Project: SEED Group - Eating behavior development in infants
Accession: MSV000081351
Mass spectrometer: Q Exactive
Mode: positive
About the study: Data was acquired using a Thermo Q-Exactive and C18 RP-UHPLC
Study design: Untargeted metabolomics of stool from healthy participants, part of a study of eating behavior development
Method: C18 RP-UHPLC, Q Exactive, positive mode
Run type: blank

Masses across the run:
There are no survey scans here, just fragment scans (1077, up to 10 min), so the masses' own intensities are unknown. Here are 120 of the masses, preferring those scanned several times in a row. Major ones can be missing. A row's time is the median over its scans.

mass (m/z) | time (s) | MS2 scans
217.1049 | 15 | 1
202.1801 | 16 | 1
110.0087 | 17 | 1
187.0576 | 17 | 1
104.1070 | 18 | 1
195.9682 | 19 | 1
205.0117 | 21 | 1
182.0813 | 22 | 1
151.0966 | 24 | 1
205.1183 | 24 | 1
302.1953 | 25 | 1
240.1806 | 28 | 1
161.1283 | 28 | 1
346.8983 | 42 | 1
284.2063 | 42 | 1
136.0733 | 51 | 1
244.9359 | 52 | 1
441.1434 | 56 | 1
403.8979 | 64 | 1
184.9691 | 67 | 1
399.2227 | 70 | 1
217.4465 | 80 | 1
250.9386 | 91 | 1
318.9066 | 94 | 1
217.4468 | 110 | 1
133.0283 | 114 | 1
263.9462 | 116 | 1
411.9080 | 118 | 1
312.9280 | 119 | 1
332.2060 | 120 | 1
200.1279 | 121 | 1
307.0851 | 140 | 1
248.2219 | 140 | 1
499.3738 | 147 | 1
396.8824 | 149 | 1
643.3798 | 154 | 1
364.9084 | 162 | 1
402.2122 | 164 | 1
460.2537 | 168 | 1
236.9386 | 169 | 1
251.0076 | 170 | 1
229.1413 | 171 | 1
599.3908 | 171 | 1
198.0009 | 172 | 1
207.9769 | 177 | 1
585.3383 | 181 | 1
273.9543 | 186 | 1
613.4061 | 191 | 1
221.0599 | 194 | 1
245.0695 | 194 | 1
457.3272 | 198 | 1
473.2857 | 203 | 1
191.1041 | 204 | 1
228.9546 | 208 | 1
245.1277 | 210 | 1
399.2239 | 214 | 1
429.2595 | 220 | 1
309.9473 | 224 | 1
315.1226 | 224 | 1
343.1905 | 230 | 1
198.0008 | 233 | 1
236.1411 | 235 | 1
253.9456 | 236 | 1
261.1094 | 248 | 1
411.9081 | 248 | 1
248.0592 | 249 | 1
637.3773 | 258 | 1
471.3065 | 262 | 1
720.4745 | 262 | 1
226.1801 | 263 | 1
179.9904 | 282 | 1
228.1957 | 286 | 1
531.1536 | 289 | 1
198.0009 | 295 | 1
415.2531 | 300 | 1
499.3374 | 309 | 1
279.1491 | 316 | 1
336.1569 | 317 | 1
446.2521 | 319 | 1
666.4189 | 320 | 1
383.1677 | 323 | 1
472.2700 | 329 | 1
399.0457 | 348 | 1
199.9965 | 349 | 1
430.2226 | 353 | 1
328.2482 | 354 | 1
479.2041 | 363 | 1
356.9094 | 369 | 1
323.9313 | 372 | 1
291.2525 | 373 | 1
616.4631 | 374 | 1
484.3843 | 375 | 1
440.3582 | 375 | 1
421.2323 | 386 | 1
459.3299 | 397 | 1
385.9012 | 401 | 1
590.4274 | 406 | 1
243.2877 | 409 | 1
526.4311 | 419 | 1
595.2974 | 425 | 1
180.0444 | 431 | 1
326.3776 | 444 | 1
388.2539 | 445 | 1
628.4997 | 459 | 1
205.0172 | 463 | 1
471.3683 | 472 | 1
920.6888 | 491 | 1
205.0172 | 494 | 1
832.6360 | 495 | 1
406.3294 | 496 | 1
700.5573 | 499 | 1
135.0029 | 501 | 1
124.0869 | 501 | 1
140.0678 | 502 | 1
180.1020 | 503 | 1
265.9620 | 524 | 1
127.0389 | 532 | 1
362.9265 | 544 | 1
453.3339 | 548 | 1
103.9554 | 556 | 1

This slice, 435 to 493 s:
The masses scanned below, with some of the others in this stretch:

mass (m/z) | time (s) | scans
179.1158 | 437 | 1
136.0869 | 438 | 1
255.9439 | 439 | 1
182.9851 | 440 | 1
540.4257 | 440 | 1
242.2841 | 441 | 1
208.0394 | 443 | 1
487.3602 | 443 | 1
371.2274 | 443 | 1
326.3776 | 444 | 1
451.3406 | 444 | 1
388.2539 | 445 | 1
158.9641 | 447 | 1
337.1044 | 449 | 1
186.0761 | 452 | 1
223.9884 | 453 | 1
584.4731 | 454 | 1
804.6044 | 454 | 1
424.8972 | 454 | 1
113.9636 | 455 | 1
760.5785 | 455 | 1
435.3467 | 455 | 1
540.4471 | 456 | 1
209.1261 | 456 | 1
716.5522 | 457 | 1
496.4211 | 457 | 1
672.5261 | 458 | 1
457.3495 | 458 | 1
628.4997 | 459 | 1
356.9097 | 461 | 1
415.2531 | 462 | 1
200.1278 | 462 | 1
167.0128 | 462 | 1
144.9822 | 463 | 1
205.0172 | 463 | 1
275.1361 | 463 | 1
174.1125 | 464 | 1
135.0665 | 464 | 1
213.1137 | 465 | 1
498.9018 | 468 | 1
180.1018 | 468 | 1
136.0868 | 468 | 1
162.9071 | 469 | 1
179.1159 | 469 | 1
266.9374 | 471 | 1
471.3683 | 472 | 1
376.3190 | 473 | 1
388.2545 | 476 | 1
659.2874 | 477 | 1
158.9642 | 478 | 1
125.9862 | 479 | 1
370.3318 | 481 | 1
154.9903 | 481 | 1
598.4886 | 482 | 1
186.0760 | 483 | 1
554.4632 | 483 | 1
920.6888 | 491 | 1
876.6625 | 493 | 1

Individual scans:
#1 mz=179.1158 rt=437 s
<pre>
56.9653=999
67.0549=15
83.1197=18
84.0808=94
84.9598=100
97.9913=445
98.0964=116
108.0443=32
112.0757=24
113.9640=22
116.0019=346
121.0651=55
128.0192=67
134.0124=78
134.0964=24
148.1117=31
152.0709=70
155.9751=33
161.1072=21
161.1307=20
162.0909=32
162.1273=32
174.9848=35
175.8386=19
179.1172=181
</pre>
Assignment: By mass alone: 98.0964 C6H12N+, 84.0808 C5H10N+.

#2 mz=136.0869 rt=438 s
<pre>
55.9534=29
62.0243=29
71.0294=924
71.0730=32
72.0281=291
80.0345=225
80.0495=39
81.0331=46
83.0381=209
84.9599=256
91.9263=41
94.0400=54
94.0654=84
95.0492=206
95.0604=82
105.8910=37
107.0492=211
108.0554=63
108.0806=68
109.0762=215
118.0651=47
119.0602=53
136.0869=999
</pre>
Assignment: Composition C7H10N3+; not identified further. This scan alone may not settle the call.

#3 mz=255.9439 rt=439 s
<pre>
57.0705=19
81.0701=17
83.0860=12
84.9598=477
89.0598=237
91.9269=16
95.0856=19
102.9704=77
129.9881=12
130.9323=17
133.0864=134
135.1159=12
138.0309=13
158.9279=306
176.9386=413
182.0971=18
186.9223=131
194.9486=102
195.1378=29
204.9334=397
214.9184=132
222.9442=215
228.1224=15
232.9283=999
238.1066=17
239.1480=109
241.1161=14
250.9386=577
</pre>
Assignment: Likely inorganic or metal-containing ion. Estimated probability 0.80.

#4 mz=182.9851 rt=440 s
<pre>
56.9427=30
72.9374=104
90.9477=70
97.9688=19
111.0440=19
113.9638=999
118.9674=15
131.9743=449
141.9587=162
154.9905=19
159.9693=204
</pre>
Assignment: Likely inorganic or metal-containing ion. Estimated probability 0.80.

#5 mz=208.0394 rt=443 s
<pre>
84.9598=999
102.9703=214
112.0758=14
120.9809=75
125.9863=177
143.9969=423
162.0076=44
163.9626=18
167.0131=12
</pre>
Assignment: Reads as calcium adduct ion (CaC7H10N3O2+). Estimated probability 0.80.

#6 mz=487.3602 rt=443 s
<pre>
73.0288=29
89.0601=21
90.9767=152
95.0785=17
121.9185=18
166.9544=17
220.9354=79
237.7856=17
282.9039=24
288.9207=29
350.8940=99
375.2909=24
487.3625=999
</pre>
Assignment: Tentative composition C25H52NaO7+. Another ion of the same compound would help confirm this.

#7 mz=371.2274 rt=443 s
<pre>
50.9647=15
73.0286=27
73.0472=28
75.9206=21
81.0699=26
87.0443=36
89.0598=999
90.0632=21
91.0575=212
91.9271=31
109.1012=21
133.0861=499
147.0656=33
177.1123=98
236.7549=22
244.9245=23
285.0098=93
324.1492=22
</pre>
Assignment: [M+H]+ of C16H34O9, probably Octaethylene glycol, OCCOCCOCCOCCOCCOCCOCCOCCO. Estimated probability 0.89.
Chance of each structure for C16H34O9 [M+H]+: Octaethylene glycol, OCCOCCOCCOCCOCCOCCOCCOCCO 0.89 | none of these 0.11
Peak assignments: 89.0598 C4H9O2+ | 133.0861 C6H13O3+ | 177.1123 C8H17O4+

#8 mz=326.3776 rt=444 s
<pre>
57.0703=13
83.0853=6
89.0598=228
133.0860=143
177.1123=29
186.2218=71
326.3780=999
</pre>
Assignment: Composition C22H48N+; not identified further.

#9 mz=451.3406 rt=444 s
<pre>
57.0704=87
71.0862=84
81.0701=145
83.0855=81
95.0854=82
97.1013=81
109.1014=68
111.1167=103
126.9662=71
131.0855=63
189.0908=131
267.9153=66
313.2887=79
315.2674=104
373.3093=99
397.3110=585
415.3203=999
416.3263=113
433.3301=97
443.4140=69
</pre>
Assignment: Tentative composition C27H47O5+. Estimated probability 0.81.
Peak assignments: 57.0704 C4H9+ | 71.0862 C5H11+ | 81.0701 C6H9+ | 83.0855 C6H11+ | 95.0854 C7H11+ | 97.1013 C7H13+ | 109.1014 C8H13+ | 111.1167 C8H15+ | 131.0855 C10H11+ | 189.0908 C12H13O2+ | 313.2887 C23H37+ | 315.2674 C22H35O+ | 373.3093 C25H41O2+ loss of C2H6O3 | 397.3110 C27H41O2+ loss of 3 H2O | 415.3203 C27H43O3+ loss of 2 H2O | 433.3301 C27H45O4+ loss of H2O

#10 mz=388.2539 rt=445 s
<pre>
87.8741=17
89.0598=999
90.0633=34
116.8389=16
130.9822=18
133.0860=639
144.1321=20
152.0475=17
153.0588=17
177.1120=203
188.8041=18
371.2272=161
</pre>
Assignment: [M+NH4]+ of C16H34O9, probably Octaethylene glycol, OCCOCCOCCOCCOCCOCCOCCOCCO. Estimated probability 0.89. Class: Organooxygen compounds.
Chance of each structure for C16H34O9 [M+NH4]+: Octaethylene glycol, OCCOCCOCCOCCOCCOCCOCCOCCO 0.89 | none of these 0.11
Peak assignments: 89.0598 C4H9O2+ | 133.0860 C6H13O3+ | 177.1120 C8H17O4+ | 371.2272 C16H35O9+ loss of NH3

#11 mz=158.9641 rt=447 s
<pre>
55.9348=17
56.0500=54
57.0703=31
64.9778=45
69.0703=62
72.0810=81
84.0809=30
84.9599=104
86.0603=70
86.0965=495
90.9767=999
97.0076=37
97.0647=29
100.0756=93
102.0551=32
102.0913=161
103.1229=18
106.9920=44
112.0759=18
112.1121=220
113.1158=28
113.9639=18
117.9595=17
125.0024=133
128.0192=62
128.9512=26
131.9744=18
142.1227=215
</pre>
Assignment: Unknown.

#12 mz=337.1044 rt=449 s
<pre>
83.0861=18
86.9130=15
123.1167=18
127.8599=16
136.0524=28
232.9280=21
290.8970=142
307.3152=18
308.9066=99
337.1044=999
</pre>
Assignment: Tentative composition C18H18NaO5+. Another ion of the same compound would help confirm this.

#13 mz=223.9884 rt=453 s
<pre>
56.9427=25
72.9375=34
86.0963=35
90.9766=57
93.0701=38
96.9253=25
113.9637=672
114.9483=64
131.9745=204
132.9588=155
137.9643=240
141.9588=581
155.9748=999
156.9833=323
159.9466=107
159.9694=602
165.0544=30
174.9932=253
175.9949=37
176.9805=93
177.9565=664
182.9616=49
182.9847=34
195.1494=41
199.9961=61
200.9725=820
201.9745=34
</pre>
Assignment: Likely inorganic or metal-containing ion. Estimated probability 0.80.

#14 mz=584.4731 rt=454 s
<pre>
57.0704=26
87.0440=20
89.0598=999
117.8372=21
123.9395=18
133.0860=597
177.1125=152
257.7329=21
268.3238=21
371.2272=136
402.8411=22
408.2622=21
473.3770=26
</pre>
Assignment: [M+NH4]+ of C30H62O9; a weak lead is CCCCCCCCCCCCCCOCCOCCOCCOCCOCCOCCOCCOCCO or something close to it. Estimated probability 0.60.
Peak assignments: 89.0598 C4H9O2+ | 133.0860 C6H13O3+ | 177.1125 C8H17O4+ | 371.2272 C16H35O9+

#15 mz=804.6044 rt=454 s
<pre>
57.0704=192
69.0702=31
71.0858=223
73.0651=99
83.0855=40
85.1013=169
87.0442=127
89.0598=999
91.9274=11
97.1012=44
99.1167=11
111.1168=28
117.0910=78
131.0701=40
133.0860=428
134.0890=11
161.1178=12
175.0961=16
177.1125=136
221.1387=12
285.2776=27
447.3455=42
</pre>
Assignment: [M+NH4]+ of C40H82O14; a weak lead is CCCCCCCCCCCCCCOCCOCCOCCOCCOCCOCCOCCOCCOCCOCCOCCOCCOCCO or something close to it. Estimated probability 0.52.
Peak assignments: 57.0704 C4H9+ | 71.0858 C5H11+ | 73.0651 C4H9O+ | 85.1013 C6H13+ | 87.0442 C4H7O2+ | 89.0598 C4H9O2+ | 97.1012 C7H13+ | 117.0910 C6H13O2+ | 133.0860 C6H13O3+ | 177.1125 C8H17O4+

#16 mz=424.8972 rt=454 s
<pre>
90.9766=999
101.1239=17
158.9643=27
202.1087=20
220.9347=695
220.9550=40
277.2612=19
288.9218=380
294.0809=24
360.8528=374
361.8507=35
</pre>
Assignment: Likely inorganic or metal-containing ion. Estimated probability 0.80.

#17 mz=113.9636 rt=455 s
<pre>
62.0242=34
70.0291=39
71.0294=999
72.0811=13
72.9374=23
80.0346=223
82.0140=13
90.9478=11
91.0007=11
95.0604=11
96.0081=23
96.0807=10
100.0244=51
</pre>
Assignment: Reads as iron adduct ion (FeC2H4NO+). This scan alone may not settle the call. Estimated probability 0.95.

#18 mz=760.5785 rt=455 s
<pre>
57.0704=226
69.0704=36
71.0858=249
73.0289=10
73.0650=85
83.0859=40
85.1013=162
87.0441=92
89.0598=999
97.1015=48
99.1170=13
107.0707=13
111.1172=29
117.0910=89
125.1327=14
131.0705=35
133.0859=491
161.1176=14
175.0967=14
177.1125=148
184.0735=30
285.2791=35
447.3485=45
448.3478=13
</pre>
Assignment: [M+NH4]+ of C38H78O13; a weak lead is CCCCCCCCCCCCCCOCCOCCOCCOCCOCCOCCOCCOCCOCCOCCOCCOCCO or something close to it. Estimated probability 0.53. Class: Organooxygen compounds.
Peak assignments: 57.0704 C4H9+ | 71.0858 C5H11+ | 73.0650 C4H9O+ | 83.0859 C6H11+ | 85.1013 C6H13+ | 87.0441 C4H7O2+ | 89.0598 C4H9O2+ | 97.1015 C7H13+ | 117.0910 C6H13O2+ | 133.0859 C6H13O3+ | 177.1125 C8H17O4+

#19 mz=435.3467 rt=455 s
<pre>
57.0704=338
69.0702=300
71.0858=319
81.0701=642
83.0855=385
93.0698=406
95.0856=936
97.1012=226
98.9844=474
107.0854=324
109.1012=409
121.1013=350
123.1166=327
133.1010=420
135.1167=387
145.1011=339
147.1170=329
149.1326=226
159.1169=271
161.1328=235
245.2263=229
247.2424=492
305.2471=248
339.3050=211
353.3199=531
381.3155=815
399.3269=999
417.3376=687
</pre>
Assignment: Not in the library, but it fragments like cholestan-6-oxo-3,5-diol (LMST01010126) (CC(C)CCCC(C)C1CCC2C3CC(=O)C4(O)CC(O)CCC4(C)C3CCC12C) offset by +15.9949 = +O. (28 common, 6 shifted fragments) So [M+H]+ of C27H46O4. The scaffold is a hypothesis.
Peak assignments: 57.0704 C4H9+ | 69.0702 C5H9+ | 71.0858 C5H11+ | 81.0701 C6H9+ | 83.0855 C6H11+ | 93.0698 C7H9+ | 95.0856 C7H11+ | 97.1012 C7H13+ | 107.0854 C8H11+ | 109.1012 C8H13+ | 121.1013 C9H13+ | 123.1166 C9H15+ | 133.1010 C10H13+ | 135.1167 C10H15+ | 145.1011 C11H13+ | 147.1170 C11H15+ | 149.1326 C11H17+ | 159.1169 C12H15+ | 161.1328 C12H17+ | 245.2263 C18H29+ | 381.3155 C27H41O+ loss of 3 H2O | 399.3269 C27H43O2+ loss of 2 H2O | 417.3376 C27H45O3+ loss of H2O

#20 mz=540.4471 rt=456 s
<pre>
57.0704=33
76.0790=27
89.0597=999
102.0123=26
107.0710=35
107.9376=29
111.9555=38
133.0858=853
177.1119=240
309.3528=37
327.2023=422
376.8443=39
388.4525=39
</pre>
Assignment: [M+NH4]+ of C28H58O8; a weak lead is CCCCCCCCCCCCCCOCCOCCOCCOCCOCCOCCOCCO or something close to it. Estimated probability 0.60.
Peak assignments: 327.2023 C14H31O8+

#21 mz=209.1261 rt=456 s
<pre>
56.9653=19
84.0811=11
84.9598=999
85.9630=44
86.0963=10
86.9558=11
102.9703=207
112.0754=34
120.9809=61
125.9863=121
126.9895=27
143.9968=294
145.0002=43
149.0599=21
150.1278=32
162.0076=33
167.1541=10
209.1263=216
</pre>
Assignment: Composition C9H18N2NaO2+; not identified further. Another ion of the same compound would help confirm this. Some main peaks are unassigned, so the spectrum may be mixed.

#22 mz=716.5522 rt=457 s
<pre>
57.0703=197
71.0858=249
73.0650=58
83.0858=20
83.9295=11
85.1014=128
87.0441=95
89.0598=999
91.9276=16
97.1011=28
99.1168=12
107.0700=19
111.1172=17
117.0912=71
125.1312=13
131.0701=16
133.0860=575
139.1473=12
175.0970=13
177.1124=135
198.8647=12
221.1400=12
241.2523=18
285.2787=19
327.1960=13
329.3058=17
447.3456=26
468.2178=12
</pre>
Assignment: [M+NH4]+ of C36H74O12; a weak lead is CCCCCCCCCCCCCCOCCOCCOCCOCCOCCOCCOCCOCCOCCOCCOCCO or something close to it. Estimated probability 0.57.
Peak assignments: 57.0703 C4H9+ | 71.0858 C5H11+ | 73.0650 C4H9O+ | 85.1014 C6H13+ | 87.0441 C4H7O2+ | 89.0598 C4H9O2+ | 117.0912 C6H13O2+ | 133.0860 C6H13O3+ | 177.1124 C8H17O4+

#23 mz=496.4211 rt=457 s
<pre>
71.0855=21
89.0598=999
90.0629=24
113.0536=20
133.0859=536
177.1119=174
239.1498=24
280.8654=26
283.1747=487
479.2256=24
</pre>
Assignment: Ion C26H58NO7+, likely [M+NH4]+ of C26H54O7; structure open. Estimated probability 0.92.
Peak assignments: 283.1747 C12H27O7+

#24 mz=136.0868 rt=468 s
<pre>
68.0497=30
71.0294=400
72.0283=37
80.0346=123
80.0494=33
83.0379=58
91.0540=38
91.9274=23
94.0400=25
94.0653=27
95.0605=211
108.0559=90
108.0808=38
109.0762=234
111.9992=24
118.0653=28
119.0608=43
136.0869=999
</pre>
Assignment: Composition C7H10N3+; not identified further.

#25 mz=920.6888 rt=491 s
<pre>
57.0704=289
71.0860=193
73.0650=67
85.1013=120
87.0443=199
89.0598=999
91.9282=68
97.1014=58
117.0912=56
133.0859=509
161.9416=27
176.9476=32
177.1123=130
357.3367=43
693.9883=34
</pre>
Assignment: Ion C46H98NO16+, likely [M+NH4]+ of C46H94O16; structure open. Estimated probability 0.91. Class: Organooxygen compounds.
Peak assignments: 57.0704 C4H9+ | 71.0860 C5H11+ | 73.0650 C4H9O+ | 85.1013 C6H13+ | 87.0443 C4H7O2+ | 89.0598 C4H9O2+ | 97.1014 C7H13+ | 117.0912 C6H13O2+ | 133.0859 C6H13O3+ | 177.1123 C8H17O4+ | 357.3367 C22H45O3+

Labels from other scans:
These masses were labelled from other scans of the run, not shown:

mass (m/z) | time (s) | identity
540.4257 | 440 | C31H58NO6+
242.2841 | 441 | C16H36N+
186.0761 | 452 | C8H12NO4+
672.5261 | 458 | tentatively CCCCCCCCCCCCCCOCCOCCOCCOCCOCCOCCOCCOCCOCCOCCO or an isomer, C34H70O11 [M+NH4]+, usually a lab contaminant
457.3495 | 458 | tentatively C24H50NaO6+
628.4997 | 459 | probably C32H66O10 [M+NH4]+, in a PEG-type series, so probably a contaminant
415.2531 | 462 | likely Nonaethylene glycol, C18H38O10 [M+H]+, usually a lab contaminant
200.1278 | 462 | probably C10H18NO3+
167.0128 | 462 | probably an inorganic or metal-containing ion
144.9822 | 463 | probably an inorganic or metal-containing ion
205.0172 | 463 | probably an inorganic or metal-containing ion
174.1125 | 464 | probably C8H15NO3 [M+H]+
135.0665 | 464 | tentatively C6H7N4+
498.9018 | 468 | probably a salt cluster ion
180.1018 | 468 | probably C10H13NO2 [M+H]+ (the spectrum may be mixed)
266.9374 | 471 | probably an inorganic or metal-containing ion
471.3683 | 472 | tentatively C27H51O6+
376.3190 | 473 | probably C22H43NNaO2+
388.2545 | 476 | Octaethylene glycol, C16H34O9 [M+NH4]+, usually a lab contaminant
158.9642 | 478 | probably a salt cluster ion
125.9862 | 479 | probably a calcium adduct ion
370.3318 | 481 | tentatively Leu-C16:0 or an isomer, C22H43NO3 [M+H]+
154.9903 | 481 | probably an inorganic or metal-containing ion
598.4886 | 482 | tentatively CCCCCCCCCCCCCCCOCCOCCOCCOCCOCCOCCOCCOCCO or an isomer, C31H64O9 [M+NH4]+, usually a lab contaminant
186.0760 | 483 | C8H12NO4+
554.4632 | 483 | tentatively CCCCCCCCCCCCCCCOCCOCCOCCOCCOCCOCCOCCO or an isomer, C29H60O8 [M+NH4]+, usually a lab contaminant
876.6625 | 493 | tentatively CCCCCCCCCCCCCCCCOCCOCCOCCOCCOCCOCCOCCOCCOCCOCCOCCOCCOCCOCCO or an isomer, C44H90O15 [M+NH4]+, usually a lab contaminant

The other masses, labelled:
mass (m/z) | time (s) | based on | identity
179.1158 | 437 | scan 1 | no label
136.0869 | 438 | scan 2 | probably C7H10N3+
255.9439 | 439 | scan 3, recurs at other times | probably an inorganic or metal-containing ion (perhaps background, or a peak's tail)
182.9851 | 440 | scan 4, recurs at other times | probably an inorganic or metal-containing ion (perhaps background, or a peak's tail)
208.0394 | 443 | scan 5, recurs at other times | probably a calcium adduct ion (perhaps background, or a peak's tail)
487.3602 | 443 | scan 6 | tentatively C25H52NaO7+
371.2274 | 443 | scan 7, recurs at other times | likely Octaethylene glycol, C16H34O9 [M+H]+, usually a lab contaminant (perhaps background, or a peak's tail)
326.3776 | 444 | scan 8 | probably C22H48N+
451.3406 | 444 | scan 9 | tentatively C27H47O5+
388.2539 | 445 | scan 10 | likely Octaethylene glycol, C16H34O9 [M+NH4]+, usually a lab contaminant
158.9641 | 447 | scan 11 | no label
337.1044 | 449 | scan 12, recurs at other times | tentatively C18H18NaO5+ (perhaps background, or a peak's tail)
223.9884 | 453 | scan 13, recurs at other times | probably an inorganic or metal-containing ion (perhaps background, or a peak's tail)
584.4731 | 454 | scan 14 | tentatively CCCCCCCCCCCCCCOCCOCCOCCOCCOCCOCCOCCOCCO or an isomer, C30H62O9 [M+NH4]+, usually a lab contaminant
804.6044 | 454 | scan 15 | tentatively CCCCCCCCCCCCCCOCCOCCOCCOCCOCCOCCOCCOCCOCCOCCOCCOCCOCCO or an isomer, C40H82O14 [M+NH4]+, usually a lab contaminant
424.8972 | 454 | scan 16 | probably an inorganic or metal-containing ion
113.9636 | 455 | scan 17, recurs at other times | probably an iron adduct ion (perhaps background, or a peak's tail)
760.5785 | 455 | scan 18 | tentatively CCCCCCCCCCCCCCOCCOCCOCCOCCOCCOCCOCCOCCOCCOCCOCCOCCO or an isomer, C38H78O13 [M+NH4]+, usually a lab contaminant
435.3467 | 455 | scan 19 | probably C27H46O4 [M+H]+
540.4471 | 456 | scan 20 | tentatively CCCCCCCCCCCCCCOCCOCCOCCOCCOCCOCCOCCO or an isomer, C28H58O8 [M+NH4]+, usually a lab contaminant
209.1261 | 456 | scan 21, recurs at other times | probably C9H18N2NaO2+ (the spectrum may be mixed) (perhaps background, or a peak's tail)
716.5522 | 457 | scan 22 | tentatively CCCCCCCCCCCCCCOCCOCCOCCOCCOCCOCCOCCOCCOCCOCCOCCO or an isomer, C36H74O12 [M+NH4]+, usually a lab contaminant
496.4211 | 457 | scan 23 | probably C26H54O7 [M+NH4]+, in a PEG-type series, so probably a contaminant
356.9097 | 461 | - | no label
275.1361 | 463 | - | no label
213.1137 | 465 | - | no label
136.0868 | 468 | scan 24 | probably C7H10N3+
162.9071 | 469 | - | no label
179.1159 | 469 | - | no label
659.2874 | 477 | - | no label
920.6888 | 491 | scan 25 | probably C46H94O16 [M+NH4]+